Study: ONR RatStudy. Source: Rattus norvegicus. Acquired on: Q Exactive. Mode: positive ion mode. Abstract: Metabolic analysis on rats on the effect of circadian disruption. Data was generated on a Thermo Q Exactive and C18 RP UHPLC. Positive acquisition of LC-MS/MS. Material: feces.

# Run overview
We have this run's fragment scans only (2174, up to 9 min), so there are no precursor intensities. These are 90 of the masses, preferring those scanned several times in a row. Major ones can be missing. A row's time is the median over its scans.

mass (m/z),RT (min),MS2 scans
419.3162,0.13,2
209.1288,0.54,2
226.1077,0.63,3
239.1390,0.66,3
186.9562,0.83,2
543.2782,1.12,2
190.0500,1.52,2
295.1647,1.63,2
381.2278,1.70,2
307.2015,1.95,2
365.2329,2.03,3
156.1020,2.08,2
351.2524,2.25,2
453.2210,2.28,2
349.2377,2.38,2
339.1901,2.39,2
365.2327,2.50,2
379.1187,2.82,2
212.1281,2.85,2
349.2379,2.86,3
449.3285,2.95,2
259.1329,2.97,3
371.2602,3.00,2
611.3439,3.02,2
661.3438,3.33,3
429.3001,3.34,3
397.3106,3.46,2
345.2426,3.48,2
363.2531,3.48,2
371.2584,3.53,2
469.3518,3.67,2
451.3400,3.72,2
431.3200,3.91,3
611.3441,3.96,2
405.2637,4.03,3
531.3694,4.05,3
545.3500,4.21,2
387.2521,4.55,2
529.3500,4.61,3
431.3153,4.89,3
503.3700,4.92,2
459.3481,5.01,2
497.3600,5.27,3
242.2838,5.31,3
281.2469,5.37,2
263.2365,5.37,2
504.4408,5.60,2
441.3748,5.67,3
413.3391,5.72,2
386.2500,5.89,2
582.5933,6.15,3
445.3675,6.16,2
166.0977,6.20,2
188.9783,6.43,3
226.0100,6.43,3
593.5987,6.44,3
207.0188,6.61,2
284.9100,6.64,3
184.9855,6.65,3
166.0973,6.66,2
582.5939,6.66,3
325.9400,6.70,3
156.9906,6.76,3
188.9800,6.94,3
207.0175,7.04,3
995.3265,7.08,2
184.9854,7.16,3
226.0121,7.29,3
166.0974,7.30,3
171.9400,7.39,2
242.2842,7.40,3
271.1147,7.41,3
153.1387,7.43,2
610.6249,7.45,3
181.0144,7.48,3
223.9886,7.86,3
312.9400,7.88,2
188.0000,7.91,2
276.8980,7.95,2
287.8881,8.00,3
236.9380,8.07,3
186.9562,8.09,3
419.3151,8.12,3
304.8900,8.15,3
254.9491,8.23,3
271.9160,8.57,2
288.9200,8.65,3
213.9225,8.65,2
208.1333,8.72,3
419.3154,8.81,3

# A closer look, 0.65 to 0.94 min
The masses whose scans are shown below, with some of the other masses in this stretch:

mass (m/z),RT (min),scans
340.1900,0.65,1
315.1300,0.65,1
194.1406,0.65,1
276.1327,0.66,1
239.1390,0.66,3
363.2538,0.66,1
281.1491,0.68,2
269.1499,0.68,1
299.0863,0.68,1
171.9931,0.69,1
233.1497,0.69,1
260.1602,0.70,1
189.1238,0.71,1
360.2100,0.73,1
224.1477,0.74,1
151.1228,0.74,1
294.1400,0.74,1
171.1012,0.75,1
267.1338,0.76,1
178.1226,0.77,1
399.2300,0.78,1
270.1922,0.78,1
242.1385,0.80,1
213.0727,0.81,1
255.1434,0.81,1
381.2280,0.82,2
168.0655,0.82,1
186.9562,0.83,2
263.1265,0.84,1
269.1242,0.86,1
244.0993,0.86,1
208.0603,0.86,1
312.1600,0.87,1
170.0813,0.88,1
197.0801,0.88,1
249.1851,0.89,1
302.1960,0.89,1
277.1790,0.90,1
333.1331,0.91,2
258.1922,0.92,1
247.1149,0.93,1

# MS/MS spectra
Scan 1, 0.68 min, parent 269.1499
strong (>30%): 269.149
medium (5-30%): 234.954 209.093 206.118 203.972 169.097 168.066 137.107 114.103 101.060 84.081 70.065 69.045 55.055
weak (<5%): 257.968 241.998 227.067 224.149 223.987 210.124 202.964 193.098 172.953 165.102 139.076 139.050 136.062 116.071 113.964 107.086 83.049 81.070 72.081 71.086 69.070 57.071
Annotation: Neutral losses: C5H8O4 to 137.107. Fragments with one fitting formula: 137.107 C8H13N2+, 116.071 C5H10NO2+, 107.086 C8H11+, 84.081 C5H10N+, 81.070 C6H9+, 72.081 C4H10N+, 71.086 C5H11+, 70.065 C4H8N+, 69.070 C5H9+, 69.045 C3H5N2+, 57.071 C4H9+, 55.055 C4H7+. Often a marker: 84.081 (lysine or pipecolate immonium), 70.065 (proline immonium); isomers are possible. Ranked ion formulas (unconfirmed): C13H21N2O4+ 0.16. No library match.

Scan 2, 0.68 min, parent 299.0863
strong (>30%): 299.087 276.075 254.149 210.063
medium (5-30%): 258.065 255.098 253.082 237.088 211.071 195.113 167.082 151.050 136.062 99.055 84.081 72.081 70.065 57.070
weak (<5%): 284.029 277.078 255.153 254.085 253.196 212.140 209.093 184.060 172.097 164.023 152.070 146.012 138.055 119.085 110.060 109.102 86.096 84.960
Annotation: Tentative composition C12H15N2O7+. A better scan would help confirm this.
Chance of each structure for C12H14N2O7 [M+H]+:
- O=C(O)C1=NC(C(=O)O)CC(C=CNC(CO)C(=O)O)=C1 (in silico) (14%)
- something else (86%)
Peaks:
- 57.070: C4H9+
- 70.065: C4H8N+
- 72.081: C4H10N+
- 84.081: C5H10N+
- 99.055: C4H7N2O+
- 109.102: C8H13+
- 110.060: C6H8NO+
- 119.085: C9H11+
- 136.062: C4H10NO4+
- 138.055: C7H8NO2+
- 151.050: C7H7N2O2+
- 152.070: C8H10NO2+
- 167.082: C8H11N2O2+
- 184.060: C8H10NO4+
- 209.093: C10H13N2O3+ loss of C2H2O4
- 211.071: C9H11N2O4+ loss of C3H4O3
- 237.088: C11H13N2O4+ loss of CH2O3
- 253.082: C11H13N2O5+ loss of CH2O2
- 255.098: C11H15N2O5+ loss of CO2
- 299.087: precursor

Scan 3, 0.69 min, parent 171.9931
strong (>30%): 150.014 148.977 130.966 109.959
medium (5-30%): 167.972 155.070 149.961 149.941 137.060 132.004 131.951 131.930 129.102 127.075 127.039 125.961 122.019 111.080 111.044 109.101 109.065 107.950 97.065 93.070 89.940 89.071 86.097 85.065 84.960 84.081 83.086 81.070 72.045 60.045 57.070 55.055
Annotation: Likely inorganic or metal-containing ion. A better scan would help confirm this.

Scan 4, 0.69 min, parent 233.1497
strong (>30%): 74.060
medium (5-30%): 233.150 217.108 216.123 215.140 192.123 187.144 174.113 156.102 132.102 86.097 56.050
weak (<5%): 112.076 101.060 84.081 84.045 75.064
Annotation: Likely formula C10H20N2O4 ([M+H]+, ion C10H21N2O4+). Likely class: Carboxylic acids and derivatives.
Peaks:
- 56.050: C3H6N+
- 74.060: C3H8NO+
- 84.045: C4H6NO+
- 86.097: C5H12N+
- 132.102: C6H14NO2+
- 156.102: C8H14NO2+ loss of C2H7NO2
- 174.113: C8H16NO3+ loss of C2H5NO
- 187.144: C9H19N2O2+ loss of CH2O2
- 192.123: C8H18NO4+ loss of C2H3N
- 215.140: C10H19N2O3+ loss of H2O
- 216.123: C10H18NO4+ loss of NH3
- 233.150: precursor

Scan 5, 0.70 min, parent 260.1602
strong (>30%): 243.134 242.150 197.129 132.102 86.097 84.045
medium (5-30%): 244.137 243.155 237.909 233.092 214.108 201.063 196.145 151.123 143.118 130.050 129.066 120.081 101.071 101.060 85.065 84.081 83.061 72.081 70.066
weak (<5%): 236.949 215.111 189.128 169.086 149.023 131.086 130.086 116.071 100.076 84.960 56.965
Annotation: Likely formula C11H21N3O4 ([M+H]+, ion C11H22N3O4+). Likely class: Carboxylic acids and derivatives.
Peaks:
- 70.066: C4H8N+
- 72.081: C4H10N+
- 83.061: C4H7N2+
- 84.045: C4H6NO+
- 84.081: C5H10N+
- 85.065: C5H9O+
- 86.097: C5H12N+
- 100.076: C5H10NO+
- 101.060: C5H9O2+
- 101.071: C4H9N2O+
- 116.071: C5H10NO2+
- 120.081: C8H10N+
- 129.066: C5H9N2O2+
- 130.050: C5H8NO3+
- 130.086: C6H12NO2+
- 132.102: C6H14NO2+
- 143.118: C7H15N2O+
- 151.123: C9H15N2+
- 169.086: C9H13O3+ loss of C2H9N3O
- 196.145: C10H18N3O+ loss of CH2O2 + H2O
- 197.129: C10H17N2O2+ loss of CH5NO2
- 214.108: C10H16NO4+ loss of CH6N2
- 242.150: C11H20N3O3+ loss of H2O
- 243.134: C11H19N2O4+ loss of NH3

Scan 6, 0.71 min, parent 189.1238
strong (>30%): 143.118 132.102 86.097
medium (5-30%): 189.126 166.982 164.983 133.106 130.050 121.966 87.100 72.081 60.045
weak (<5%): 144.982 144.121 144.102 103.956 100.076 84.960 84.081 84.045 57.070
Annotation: Likely formula C8H16N2O3 ([M+H]+, ion C8H17N2O3+). Likely class: Carboxylic acids and derivatives.
Chance of each structure for C8H16N2O3 [M+H]+:
- Gly-Leu, CC(C)CC(NC(=O)CN)C(=O)O (21%)
- Gly-Ile, CCC(C)C(NC(=O)CN)C(=O)O (16%)
- something else (63%)
Peaks:
- 60.045: C2H6NO+
- 72.081: C4H10N+
- 86.097: C5H12N+
- 130.050: C5H8NO3+ loss of C3H9N
- 132.102: C6H14NO2+ loss of C2H3NO
- 143.118: C7H15N2O+ loss of CH2O2
- 144.102: C7H14NO2+ loss of CH3NO
- 189.126: precursor

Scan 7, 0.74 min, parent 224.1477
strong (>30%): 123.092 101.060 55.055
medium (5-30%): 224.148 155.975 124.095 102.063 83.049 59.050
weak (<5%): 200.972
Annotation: Composition C12H19N2O2+; not identified further. The selected precursor is its M+1 isotope peak.

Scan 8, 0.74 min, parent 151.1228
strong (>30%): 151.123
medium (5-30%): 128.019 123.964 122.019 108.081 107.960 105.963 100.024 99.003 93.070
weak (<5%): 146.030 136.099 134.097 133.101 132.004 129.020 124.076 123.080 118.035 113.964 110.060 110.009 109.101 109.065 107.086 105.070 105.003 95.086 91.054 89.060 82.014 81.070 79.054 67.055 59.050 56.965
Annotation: Likely formula C9H14N2 ([M+H]+, ion C9H15N2+).

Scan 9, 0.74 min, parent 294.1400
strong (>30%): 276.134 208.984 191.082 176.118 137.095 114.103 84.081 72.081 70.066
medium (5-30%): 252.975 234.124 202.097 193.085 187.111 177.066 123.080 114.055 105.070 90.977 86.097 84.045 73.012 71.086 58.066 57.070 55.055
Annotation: Likely formula C12H21N3O4 ([M+Na]+, ion C12H21N3NaO4+). Another ion of the same compound would help confirm this.
Peaks:
- 55.055: C4H7+
- 57.070: C4H9+
- 58.066: C3H8N+
- 70.066: C4H8N+
- 71.086: C5H11+
- 72.081: C4H10N+
- 84.045: C4H6NO+
- 84.081: C5H10N+
- 86.097: C5H12N+
- 105.070: C8H9+
- 114.055: C5H8NO2+
- 114.103: C5H12N3+
- 123.080: C8H11O+
- 137.095: C9H13O+
- 176.118: C10H14N3+
- 177.066: C9H9N2O2+
- 191.082: C10H11N2O2+
- 202.097: C11H12N3O+
- 234.124: C12H16N3O2+
- 276.134: C12H19N3NaO3+ loss of H2O

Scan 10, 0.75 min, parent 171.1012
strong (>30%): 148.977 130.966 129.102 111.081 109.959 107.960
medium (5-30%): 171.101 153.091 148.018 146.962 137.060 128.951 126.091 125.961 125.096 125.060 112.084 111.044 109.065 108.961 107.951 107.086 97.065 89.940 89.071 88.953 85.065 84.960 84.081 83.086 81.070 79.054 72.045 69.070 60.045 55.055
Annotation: Neutral losses: H2O to 153.091, CH2O2 to 125.096, C2H4O2 to 111.081. Fragments with one fitting formula: 107.086 C8H11+, 83.086 C6H11+, 81.070 C6H9+, 79.054 C6H7+, 69.070 C5H9+, 55.055 C4H7+. Formula: undetermined. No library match.

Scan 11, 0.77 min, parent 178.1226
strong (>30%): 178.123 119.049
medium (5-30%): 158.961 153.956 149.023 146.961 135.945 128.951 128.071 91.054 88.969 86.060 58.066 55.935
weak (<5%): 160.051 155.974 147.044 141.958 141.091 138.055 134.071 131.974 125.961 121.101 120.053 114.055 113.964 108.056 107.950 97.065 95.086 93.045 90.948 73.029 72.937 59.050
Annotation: [M]+ of C11H16NO; a weak lead is trimethyl(phenacyl)azanium, C[N+](C)(C)CC(=O)c1ccccc1 or something close to it.

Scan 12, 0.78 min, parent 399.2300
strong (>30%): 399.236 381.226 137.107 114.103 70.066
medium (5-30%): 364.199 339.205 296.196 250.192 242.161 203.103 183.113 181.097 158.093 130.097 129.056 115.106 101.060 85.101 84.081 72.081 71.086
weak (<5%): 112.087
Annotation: Fragments with one fitting formula: 137.107 C8H13N2+, 85.101 C6H13+, 84.081 C5H10N+, 72.081 C4H10N+, 71.086 C5H11+, 70.066 C4H8N+. Often a marker: 70.066 (proline immonium); isomers are possible. Formula: undetermined. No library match.

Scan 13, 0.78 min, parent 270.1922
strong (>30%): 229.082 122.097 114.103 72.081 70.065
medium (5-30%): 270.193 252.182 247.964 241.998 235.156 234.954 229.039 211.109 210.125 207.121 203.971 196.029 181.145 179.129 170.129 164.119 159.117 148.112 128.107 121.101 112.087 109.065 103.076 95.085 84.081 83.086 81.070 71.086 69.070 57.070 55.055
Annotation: Tentative composition C12H24N5O2+.
Peaks:
- 55.055: C4H7+
- 57.070: C4H9+
- 69.070: C5H9+
- 70.065: C4H8N+
- 71.086: C5H11+
- 72.081: C4H10N+
- 81.070: C6H9+
- 83.086: C6H11+
- 84.081: C5H10N+
- 95.085: C7H11+
- 103.076: C5H11O2+
- 109.065: C7H9O+
- 112.087: C5H10N3+
- 114.103: C5H12N3+
- 122.097: C8H12N+
- 128.107: C7H14NO+
- 148.112: C10H14N+
- 164.119: C9H14N3+
- 170.129: C8H16N3O+
- 179.129: C9H15N4+ loss of C3H9NO2
- 181.145: C9H17N4+ loss of C3H7NO2
- 210.125: C10H16N3O2+ loss of C2H8N2
- 235.156: C12H19N4O+ loss of H2O + NH3
- 252.182: C12H22N5O+ loss of H2O
- 270.193: precursor

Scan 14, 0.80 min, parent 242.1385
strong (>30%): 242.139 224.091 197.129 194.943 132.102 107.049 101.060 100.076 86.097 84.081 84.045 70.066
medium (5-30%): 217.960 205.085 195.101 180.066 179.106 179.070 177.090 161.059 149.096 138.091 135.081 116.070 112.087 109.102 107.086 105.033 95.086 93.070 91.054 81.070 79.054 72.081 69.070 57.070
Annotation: Tentative composition C12H20NO4+.
Peaks:
- 57.070: C4H9+
- 69.070: C5H9+
- 70.066: C4H8N+
- 72.081: C4H10N+
- 79.054: C6H7+
- 81.070: C6H9+
- 84.045: C4H6NO+
- 84.081: C5H10N+
- 86.097: C5H12N+
- 91.054: C7H7+
- 93.070: C7H9+
- 95.086: C7H11+
- 100.076: C5H10NO+
- 101.060: C5H9O2+
- 105.033: C7H5O+
- 107.049: C7H7O+
- 107.086: C8H11+
- 109.102: C8H13+
- 116.070: C5H10NO2+
- 132.102: C6H14NO2+
- 135.081: C9H11O+
- 138.091: C8H12NO+
- 149.096: C10H13O+ loss of C2H7NO3
- 161.059: C10H9O2+
- 177.090: C11H13O2+
- 179.070: C10H11O3+
- 179.106: C11H15O2+ loss of CH5NO2
- 180.066: C9H10NO3+
- 195.101: C11H15O3+ loss of CH5NO
- 242.139: precursor

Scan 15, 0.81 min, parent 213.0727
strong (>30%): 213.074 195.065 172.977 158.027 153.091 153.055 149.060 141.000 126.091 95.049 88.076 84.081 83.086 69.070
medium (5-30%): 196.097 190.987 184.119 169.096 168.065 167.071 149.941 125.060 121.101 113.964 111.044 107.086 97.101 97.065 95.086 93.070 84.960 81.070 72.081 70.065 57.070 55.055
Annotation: Fragments with one fitting formula: 83.086 C6H11+, 81.070 C6H9+, 69.070 C5H9+, 57.070 C4H9+, 55.055 C4H7+. Formula: undetermined. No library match.

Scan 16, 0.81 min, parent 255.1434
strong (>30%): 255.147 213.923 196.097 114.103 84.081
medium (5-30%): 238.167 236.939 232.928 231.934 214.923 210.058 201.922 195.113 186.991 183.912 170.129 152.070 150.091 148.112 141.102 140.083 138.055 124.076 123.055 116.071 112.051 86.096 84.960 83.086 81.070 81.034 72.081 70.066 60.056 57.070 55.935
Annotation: Fragments with one fitting formula: 116.071 C5H10NO2+, 86.096 C5H12N+, 84.081 C5H10N+, 83.086 C6H11+, 81.070 C6H9+, 72.081 C4H10N+, 70.066 C4H8N+, 57.070 C4H9+. Often a marker: 84.081 (lysine or pipecolate immonium), 70.066 (proline immonium); isomers are possible. Formula: undetermined. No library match.

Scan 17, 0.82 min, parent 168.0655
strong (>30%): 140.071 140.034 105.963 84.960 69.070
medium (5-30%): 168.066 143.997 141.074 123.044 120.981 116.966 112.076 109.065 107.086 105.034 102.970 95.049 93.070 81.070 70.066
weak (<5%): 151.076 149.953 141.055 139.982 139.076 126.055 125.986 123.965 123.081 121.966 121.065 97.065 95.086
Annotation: Tentative composition C8H10NO3+.

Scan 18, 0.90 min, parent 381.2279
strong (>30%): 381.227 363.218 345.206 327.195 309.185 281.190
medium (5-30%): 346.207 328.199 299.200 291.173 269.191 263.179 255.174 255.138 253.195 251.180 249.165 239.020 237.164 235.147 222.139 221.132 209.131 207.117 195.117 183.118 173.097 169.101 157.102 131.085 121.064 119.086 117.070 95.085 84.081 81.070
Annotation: Neutral losses: H2O to 363.218, 2 H2O to 345.206, 3 H2O to 327.195. Fragments with one fitting formula: 169.101 C13H13+, 157.102 C12H13+, 131.085 C10H11+, 119.086 C9H11+, 117.070 C9H9+, 95.085 C7H11+, 84.081 C5H10N+, 81.070 C6H9+. Ranked ion formulas (unconfirmed): C22H29N4O2+ 0.29. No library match.

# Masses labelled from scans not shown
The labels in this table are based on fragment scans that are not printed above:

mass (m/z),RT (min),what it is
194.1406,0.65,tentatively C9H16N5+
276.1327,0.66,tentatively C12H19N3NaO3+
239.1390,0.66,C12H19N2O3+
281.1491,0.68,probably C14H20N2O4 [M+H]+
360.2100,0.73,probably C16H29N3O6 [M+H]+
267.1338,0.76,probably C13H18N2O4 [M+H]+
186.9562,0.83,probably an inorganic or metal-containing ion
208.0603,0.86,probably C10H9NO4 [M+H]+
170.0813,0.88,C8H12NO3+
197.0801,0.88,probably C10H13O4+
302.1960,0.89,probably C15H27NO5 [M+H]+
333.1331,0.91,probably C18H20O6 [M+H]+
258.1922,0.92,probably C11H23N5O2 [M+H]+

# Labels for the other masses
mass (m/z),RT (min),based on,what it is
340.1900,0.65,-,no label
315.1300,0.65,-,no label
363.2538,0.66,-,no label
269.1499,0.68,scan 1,no label
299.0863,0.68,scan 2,tentatively C12H15N2O7+
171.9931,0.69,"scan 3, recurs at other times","probably an inorganic or metal-containing ion (perhaps background, or a peak's tail)"
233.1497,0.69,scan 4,probably C10H20N2O4 [M+H]+
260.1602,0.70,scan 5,probably C11H21N3O4 [M+H]+
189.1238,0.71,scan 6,probably C8H16N2O3 [M+H]+
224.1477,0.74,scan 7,perhaps an isotope peak of C12H19N2O2+
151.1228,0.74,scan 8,probably C9H14N2 [M+H]+
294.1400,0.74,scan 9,probably C12H21N3O4 [M+Na]+
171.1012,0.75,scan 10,no label
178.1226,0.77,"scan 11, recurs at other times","tentatively trimethyl(phenacyl)azanium or an isomer, C11H16NO [M]+ (perhaps background, or a peak's tail)"
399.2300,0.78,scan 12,no label
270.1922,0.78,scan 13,tentatively C12H24N5O2+
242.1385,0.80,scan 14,tentatively C12H20NO4+
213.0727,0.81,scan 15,no label
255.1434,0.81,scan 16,no label
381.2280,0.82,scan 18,no label
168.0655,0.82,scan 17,tentatively C8H10NO3+
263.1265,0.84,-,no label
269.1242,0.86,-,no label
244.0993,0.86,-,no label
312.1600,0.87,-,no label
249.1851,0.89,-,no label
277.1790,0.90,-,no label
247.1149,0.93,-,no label